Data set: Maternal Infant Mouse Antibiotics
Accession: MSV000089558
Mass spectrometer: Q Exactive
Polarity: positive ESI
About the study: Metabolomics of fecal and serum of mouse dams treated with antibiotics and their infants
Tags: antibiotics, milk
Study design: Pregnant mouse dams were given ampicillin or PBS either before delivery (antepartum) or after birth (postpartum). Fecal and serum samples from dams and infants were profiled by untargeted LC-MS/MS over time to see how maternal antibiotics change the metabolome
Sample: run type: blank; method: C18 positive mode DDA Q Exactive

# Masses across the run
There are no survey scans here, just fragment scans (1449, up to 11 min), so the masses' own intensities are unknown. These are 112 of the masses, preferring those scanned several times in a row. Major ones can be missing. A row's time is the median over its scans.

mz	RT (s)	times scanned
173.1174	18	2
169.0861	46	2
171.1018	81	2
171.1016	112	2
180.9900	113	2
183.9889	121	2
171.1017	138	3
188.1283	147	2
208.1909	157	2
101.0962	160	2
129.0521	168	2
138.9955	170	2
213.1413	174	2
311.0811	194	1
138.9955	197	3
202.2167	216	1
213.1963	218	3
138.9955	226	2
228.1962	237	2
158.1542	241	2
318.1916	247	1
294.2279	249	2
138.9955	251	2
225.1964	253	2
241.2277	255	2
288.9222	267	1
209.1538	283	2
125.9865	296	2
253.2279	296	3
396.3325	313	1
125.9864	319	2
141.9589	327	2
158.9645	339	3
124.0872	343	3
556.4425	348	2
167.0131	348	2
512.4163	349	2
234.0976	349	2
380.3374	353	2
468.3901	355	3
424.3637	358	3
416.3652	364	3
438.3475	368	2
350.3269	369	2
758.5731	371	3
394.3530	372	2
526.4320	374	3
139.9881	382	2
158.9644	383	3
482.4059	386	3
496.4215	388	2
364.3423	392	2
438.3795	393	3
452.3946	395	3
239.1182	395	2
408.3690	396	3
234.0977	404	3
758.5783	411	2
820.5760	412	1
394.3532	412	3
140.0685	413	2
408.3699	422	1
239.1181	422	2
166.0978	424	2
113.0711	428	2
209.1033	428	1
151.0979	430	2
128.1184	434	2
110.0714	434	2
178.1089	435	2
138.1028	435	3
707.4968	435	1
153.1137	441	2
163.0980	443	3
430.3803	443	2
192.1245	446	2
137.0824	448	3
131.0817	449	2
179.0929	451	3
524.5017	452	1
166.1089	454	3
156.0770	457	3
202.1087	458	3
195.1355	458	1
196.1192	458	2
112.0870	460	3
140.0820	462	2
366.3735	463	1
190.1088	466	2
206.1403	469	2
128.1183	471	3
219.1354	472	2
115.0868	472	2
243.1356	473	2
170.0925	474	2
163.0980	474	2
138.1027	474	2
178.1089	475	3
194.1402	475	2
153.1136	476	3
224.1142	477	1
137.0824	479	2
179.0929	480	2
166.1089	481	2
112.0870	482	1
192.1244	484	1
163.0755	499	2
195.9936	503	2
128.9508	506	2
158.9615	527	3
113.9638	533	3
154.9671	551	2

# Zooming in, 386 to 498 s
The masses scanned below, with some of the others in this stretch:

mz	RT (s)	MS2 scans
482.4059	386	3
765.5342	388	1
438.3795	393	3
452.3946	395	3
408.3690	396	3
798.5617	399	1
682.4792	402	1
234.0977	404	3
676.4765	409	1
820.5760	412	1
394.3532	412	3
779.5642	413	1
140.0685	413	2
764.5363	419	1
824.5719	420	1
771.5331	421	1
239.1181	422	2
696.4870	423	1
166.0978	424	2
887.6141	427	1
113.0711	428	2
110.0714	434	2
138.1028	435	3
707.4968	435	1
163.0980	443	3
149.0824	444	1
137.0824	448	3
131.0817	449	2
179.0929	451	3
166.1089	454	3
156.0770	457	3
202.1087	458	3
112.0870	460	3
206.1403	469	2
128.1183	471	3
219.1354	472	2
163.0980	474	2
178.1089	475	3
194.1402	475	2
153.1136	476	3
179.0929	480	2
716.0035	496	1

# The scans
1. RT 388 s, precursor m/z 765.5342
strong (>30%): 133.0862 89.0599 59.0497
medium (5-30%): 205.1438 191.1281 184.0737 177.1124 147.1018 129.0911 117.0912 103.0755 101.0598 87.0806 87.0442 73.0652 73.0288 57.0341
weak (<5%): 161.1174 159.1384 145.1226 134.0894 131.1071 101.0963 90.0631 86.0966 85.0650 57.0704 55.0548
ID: Low-mass fragments fit 89.0599 C4H9O2+, 87.0442 C4H7O2+, 73.0652 C4H9O+, 73.0288 C3H5O2+, 59.0497 C3H7O+, 57.0341 C3H5O+. Often a marker: 89.0599 (polyethylene glycol unit); isomers are possible.

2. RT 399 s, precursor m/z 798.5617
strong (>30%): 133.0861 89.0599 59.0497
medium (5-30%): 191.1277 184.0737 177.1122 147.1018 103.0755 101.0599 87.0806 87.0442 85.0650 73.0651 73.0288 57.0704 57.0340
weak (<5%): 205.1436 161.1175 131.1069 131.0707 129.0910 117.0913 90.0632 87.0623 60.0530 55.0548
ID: Low-mass fragments fit 89.0599 C4H9O2+, 87.0442 C4H7O2+, 73.0651 C4H9O+, 73.0288 C3H5O2+, 59.0497 C3H7O+, 57.0704 C4H9+, 57.0340 C3H5O+. Often a marker: 89.0599 (polyethylene glycol unit); isomers are possible.

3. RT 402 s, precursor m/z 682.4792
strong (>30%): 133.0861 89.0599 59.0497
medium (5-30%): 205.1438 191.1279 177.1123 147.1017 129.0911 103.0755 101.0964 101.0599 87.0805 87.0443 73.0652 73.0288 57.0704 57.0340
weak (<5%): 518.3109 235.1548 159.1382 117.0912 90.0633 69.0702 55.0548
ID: Low-mass fragments fit 89.0599 C4H9O2+, 87.0443 C4H7O2+, 73.0652 C4H9O+, 73.0288 C3H5O2+, 59.0497 C3H7O+, 57.0704 C4H9+, 57.0340 C3H5O+. Often a marker: 89.0599 (polyethylene glycol unit); isomers are possible.

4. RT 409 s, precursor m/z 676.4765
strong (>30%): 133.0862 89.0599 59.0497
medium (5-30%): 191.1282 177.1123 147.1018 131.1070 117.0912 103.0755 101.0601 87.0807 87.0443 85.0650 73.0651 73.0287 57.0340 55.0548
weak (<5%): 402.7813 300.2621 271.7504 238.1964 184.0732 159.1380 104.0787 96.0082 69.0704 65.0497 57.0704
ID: Low-mass fragments fit 101.0601 C5H9O2+, 89.0599 C4H9O2+, 87.0443 C4H7O2+, 73.0651 C4H9O+, 73.0287 C3H5O2+, 59.0497 C3H7O+, 57.0340 C3H5O+, 55.0548 C4H7+. Often a marker: 89.0599 (polyethylene glycol unit); isomers are possible. Tentative formulas, best first: C39H66NO8+ 0.35.

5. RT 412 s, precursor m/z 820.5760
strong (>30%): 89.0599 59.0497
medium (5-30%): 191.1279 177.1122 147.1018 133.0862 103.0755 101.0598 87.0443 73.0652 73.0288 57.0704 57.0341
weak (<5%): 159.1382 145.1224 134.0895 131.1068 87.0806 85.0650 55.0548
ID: Low-mass fragments fit 89.0599 C4H9O2+, 87.0443 C4H7O2+, 73.0652 C4H9O+, 73.0288 C3H5O2+, 59.0497 C3H7O+, 57.0704 C4H9+, 57.0341 C3H5O+. Often a marker: 89.0599 (polyethylene glycol unit); isomers are possible.

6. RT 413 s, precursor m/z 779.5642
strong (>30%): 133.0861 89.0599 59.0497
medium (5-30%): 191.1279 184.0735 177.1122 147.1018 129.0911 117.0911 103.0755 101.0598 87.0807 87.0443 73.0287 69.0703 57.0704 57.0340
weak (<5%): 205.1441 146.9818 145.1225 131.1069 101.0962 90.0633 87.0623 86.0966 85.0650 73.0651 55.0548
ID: Low-mass fragments fit 89.0599 C4H9O2+, 87.0443 C4H7O2+, 73.0287 C3H5O2+, 69.0703 C5H9+, 59.0497 C3H7O+, 57.0704 C4H9+, 57.0340 C3H5O+. Often a marker: 89.0599 (polyethylene glycol unit); isomers are possible.

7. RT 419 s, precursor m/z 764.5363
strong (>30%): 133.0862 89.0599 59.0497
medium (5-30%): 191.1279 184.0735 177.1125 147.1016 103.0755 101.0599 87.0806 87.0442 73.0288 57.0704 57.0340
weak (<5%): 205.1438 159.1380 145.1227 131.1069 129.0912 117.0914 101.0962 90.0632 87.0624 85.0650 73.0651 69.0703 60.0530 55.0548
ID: Low-mass fragments fit 89.0599 C4H9O2+, 87.0442 C4H7O2+, 73.0288 C3H5O2+, 59.0497 C3H7O+, 57.0704 C4H9+, 57.0340 C3H5O+. Often a marker: 89.0599 (polyethylene glycol unit); isomers are possible.

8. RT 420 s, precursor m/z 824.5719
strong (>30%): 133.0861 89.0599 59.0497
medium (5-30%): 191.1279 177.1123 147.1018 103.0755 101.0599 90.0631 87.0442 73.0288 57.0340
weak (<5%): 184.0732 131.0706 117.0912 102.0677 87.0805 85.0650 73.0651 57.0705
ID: Low-mass fragments fit 89.0599 C4H9O2+, 87.0442 C4H7O2+, 73.0288 C3H5O2+, 59.0497 C3H7O+, 57.0340 C3H5O+. Often a marker: 89.0599 (polyethylene glycol unit); isomers are possible.

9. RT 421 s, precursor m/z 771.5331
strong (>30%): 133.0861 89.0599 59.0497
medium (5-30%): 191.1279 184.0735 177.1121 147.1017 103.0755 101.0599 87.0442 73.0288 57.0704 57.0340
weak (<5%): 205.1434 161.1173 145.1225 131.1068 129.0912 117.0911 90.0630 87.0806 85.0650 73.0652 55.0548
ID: Best ion formula, uncertain: C44H77NaO7P+. Another ion of the same compound would help confirm this.
Assigned peaks: m/z 57.0340 C3H5O+ | m/z 57.0704 C4H9+ | m/z 59.0497 C3H7O+ | m/z 73.0288 C3H5O2+ | m/z 73.0652 C4H9O+ | m/z 85.0650 C5H9O+ | m/z 87.0442 C4H7O2+ | m/z 87.0806 C5H11O+ | m/z 101.0599 C5H9O2+ | m/z 103.0755 C5H11O2+ | m/z 117.0911 C6H13O2+ | m/z 129.0912 C7H13O2+ | m/z 147.1017 C7H15O3+ | m/z 191.1279 C9H19O4+ | m/z 205.1434 C10H21O4+

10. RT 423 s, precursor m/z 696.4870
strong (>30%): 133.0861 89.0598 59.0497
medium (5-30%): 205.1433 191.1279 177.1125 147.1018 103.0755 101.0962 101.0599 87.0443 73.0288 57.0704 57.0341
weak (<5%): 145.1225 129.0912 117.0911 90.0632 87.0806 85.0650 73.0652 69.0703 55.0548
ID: Best ion formula, uncertain: C35H70NO12+. Another ion of the same compound would help confirm this.
Assigned peaks: m/z 55.0548 C4H7+ | m/z 57.0341 C3H5O+ | m/z 57.0704 C4H9+ | m/z 59.0497 C3H7O+ | m/z 69.0703 C5H9+ | m/z 73.0288 C3H5O2+ | m/z 87.0443 C4H7O2+ | m/z 87.0806 C5H11O+ | m/z 89.0598 C4H9O2+ | m/z 101.0599 C5H9O2+ | m/z 101.0962 C6H13O+ | m/z 103.0755 C5H11O2+ | m/z 129.0912 C7H13O2+ | m/z 133.0861 C6H13O3+ | m/z 145.1225 C8H17O2+ | m/z 147.1018 C7H15O3+ | m/z 177.1125 C8H17O4+ | m/z 191.1279 C9H19O4+ | m/z 205.1433 C10H21O4+

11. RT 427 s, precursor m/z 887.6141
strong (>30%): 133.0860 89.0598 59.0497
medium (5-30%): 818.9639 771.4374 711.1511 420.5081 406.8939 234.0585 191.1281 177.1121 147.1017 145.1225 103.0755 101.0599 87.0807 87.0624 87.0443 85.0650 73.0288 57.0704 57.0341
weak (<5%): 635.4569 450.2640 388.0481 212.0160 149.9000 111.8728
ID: Low-mass fragments fit 89.0598 C4H9O2+, 87.0443 C4H7O2+, 73.0288 C3H5O2+, 59.0497 C3H7O+, 57.0704 C4H9+, 57.0341 C3H5O+. Often a marker: 89.0598 (polyethylene glycol unit); isomers are possible.

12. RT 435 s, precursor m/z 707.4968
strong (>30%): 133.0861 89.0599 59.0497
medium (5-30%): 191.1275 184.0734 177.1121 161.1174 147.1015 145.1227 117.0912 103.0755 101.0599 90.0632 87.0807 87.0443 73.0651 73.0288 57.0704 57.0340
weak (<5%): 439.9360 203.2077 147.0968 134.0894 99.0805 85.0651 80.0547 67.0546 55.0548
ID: Best ion formula, uncertain: C41H72O7P+. Another ion of the same compound would help confirm this.
Assigned peaks: m/z 55.0548 C4H7+ | m/z 57.0340 C3H5O+ | m/z 57.0704 C4H9+ | m/z 59.0497 C3H7O+ | m/z 67.0546 C5H7+ | m/z 73.0288 C3H5O2+ | m/z 73.0651 C4H9O+ | m/z 85.0651 C5H9O+ | m/z 87.0443 C4H7O2+ | m/z 87.0807 C5H11O+ | m/z 101.0599 C5H9O2+ | m/z 103.0755 C5H11O2+ | m/z 117.0912 C6H13O2+ | m/z 145.1227 C8H17O2+ | m/z 147.1015 C7H15O3+ | m/z 161.1174 C8H17O3+ | m/z 191.1275 C9H19O4+

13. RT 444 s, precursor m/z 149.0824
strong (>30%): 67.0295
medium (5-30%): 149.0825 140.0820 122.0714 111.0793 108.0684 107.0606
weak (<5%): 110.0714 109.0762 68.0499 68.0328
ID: Likely formula C7H8N4 ([M+H]+, ion C7H9N4+).
Ranked candidates for C7H8N4 [M+H]+: (2,6-dimethylpyrimidin-4-yl)cyanamide, Cc1cc(NC#N)nc(C)n1, p=0.22 | (4,6-Dimethylpyrimidin-2-yl)cyanamide, Cc1cc(C)nc(NC#N)n1, p=0.14 | 5,7-dimethyl-[1,2,4]triazolo[1,5-a]pyrimidine, Cc1cc(C)n2ncnc2n1, p=0.10 | something else, p=0.54
Assigned peaks: m/z 67.0295 C3H3N2+ loss of C4H6N2 | m/z 107.0606 C6H7N2+ loss of CH2N2 | m/z 108.0684 C6H8N2+• | m/z 122.0714 C6H8N3+ loss of HCN | m/z 149.0825 C7H9N4+ (precursor)

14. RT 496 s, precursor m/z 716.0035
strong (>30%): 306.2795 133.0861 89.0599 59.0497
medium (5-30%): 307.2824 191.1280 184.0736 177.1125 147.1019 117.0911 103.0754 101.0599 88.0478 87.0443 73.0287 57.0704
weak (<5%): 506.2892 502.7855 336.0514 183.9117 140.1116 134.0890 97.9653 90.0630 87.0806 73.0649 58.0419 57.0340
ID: Low-mass fragments fit 89.0599 C4H9O2+, 87.0443 C4H7O2+, 73.0287 C3H5O2+, 59.0497 C3H7O+, 57.0704 C4H9+. Often a marker: 89.0599 (polyethylene glycol unit); isomers are possible.

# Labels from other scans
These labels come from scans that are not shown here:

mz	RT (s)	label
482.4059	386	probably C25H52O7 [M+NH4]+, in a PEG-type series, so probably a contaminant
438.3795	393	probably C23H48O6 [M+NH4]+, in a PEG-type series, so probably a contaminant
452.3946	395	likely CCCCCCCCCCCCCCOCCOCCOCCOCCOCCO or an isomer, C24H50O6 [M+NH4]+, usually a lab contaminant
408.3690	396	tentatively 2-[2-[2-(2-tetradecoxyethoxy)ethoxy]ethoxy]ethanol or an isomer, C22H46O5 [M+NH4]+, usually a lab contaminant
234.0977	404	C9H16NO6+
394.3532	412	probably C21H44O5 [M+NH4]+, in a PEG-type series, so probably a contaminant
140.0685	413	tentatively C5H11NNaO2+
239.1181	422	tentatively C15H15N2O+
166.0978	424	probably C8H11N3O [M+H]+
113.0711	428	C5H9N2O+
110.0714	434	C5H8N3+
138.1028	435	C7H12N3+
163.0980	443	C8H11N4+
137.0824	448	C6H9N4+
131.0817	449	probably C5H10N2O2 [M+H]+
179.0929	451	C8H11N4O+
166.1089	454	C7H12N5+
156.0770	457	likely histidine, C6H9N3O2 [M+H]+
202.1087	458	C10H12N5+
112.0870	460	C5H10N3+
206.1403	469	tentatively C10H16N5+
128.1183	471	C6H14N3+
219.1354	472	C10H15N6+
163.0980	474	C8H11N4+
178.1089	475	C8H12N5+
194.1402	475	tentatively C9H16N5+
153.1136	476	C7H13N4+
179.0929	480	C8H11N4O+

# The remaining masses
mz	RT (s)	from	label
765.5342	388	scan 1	not assigned
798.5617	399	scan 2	not assigned
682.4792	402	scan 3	not assigned
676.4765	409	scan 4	not assigned
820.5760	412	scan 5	not assigned
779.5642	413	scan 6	not assigned
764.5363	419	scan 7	not assigned
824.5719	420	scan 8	not assigned
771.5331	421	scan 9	tentatively C44H77NaO7P+
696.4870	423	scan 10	tentatively C35H70NO12+
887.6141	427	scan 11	not assigned
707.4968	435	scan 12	tentatively C41H72O7P+
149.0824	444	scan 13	probably C7H8N4 [M+H]+
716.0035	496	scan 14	not assigned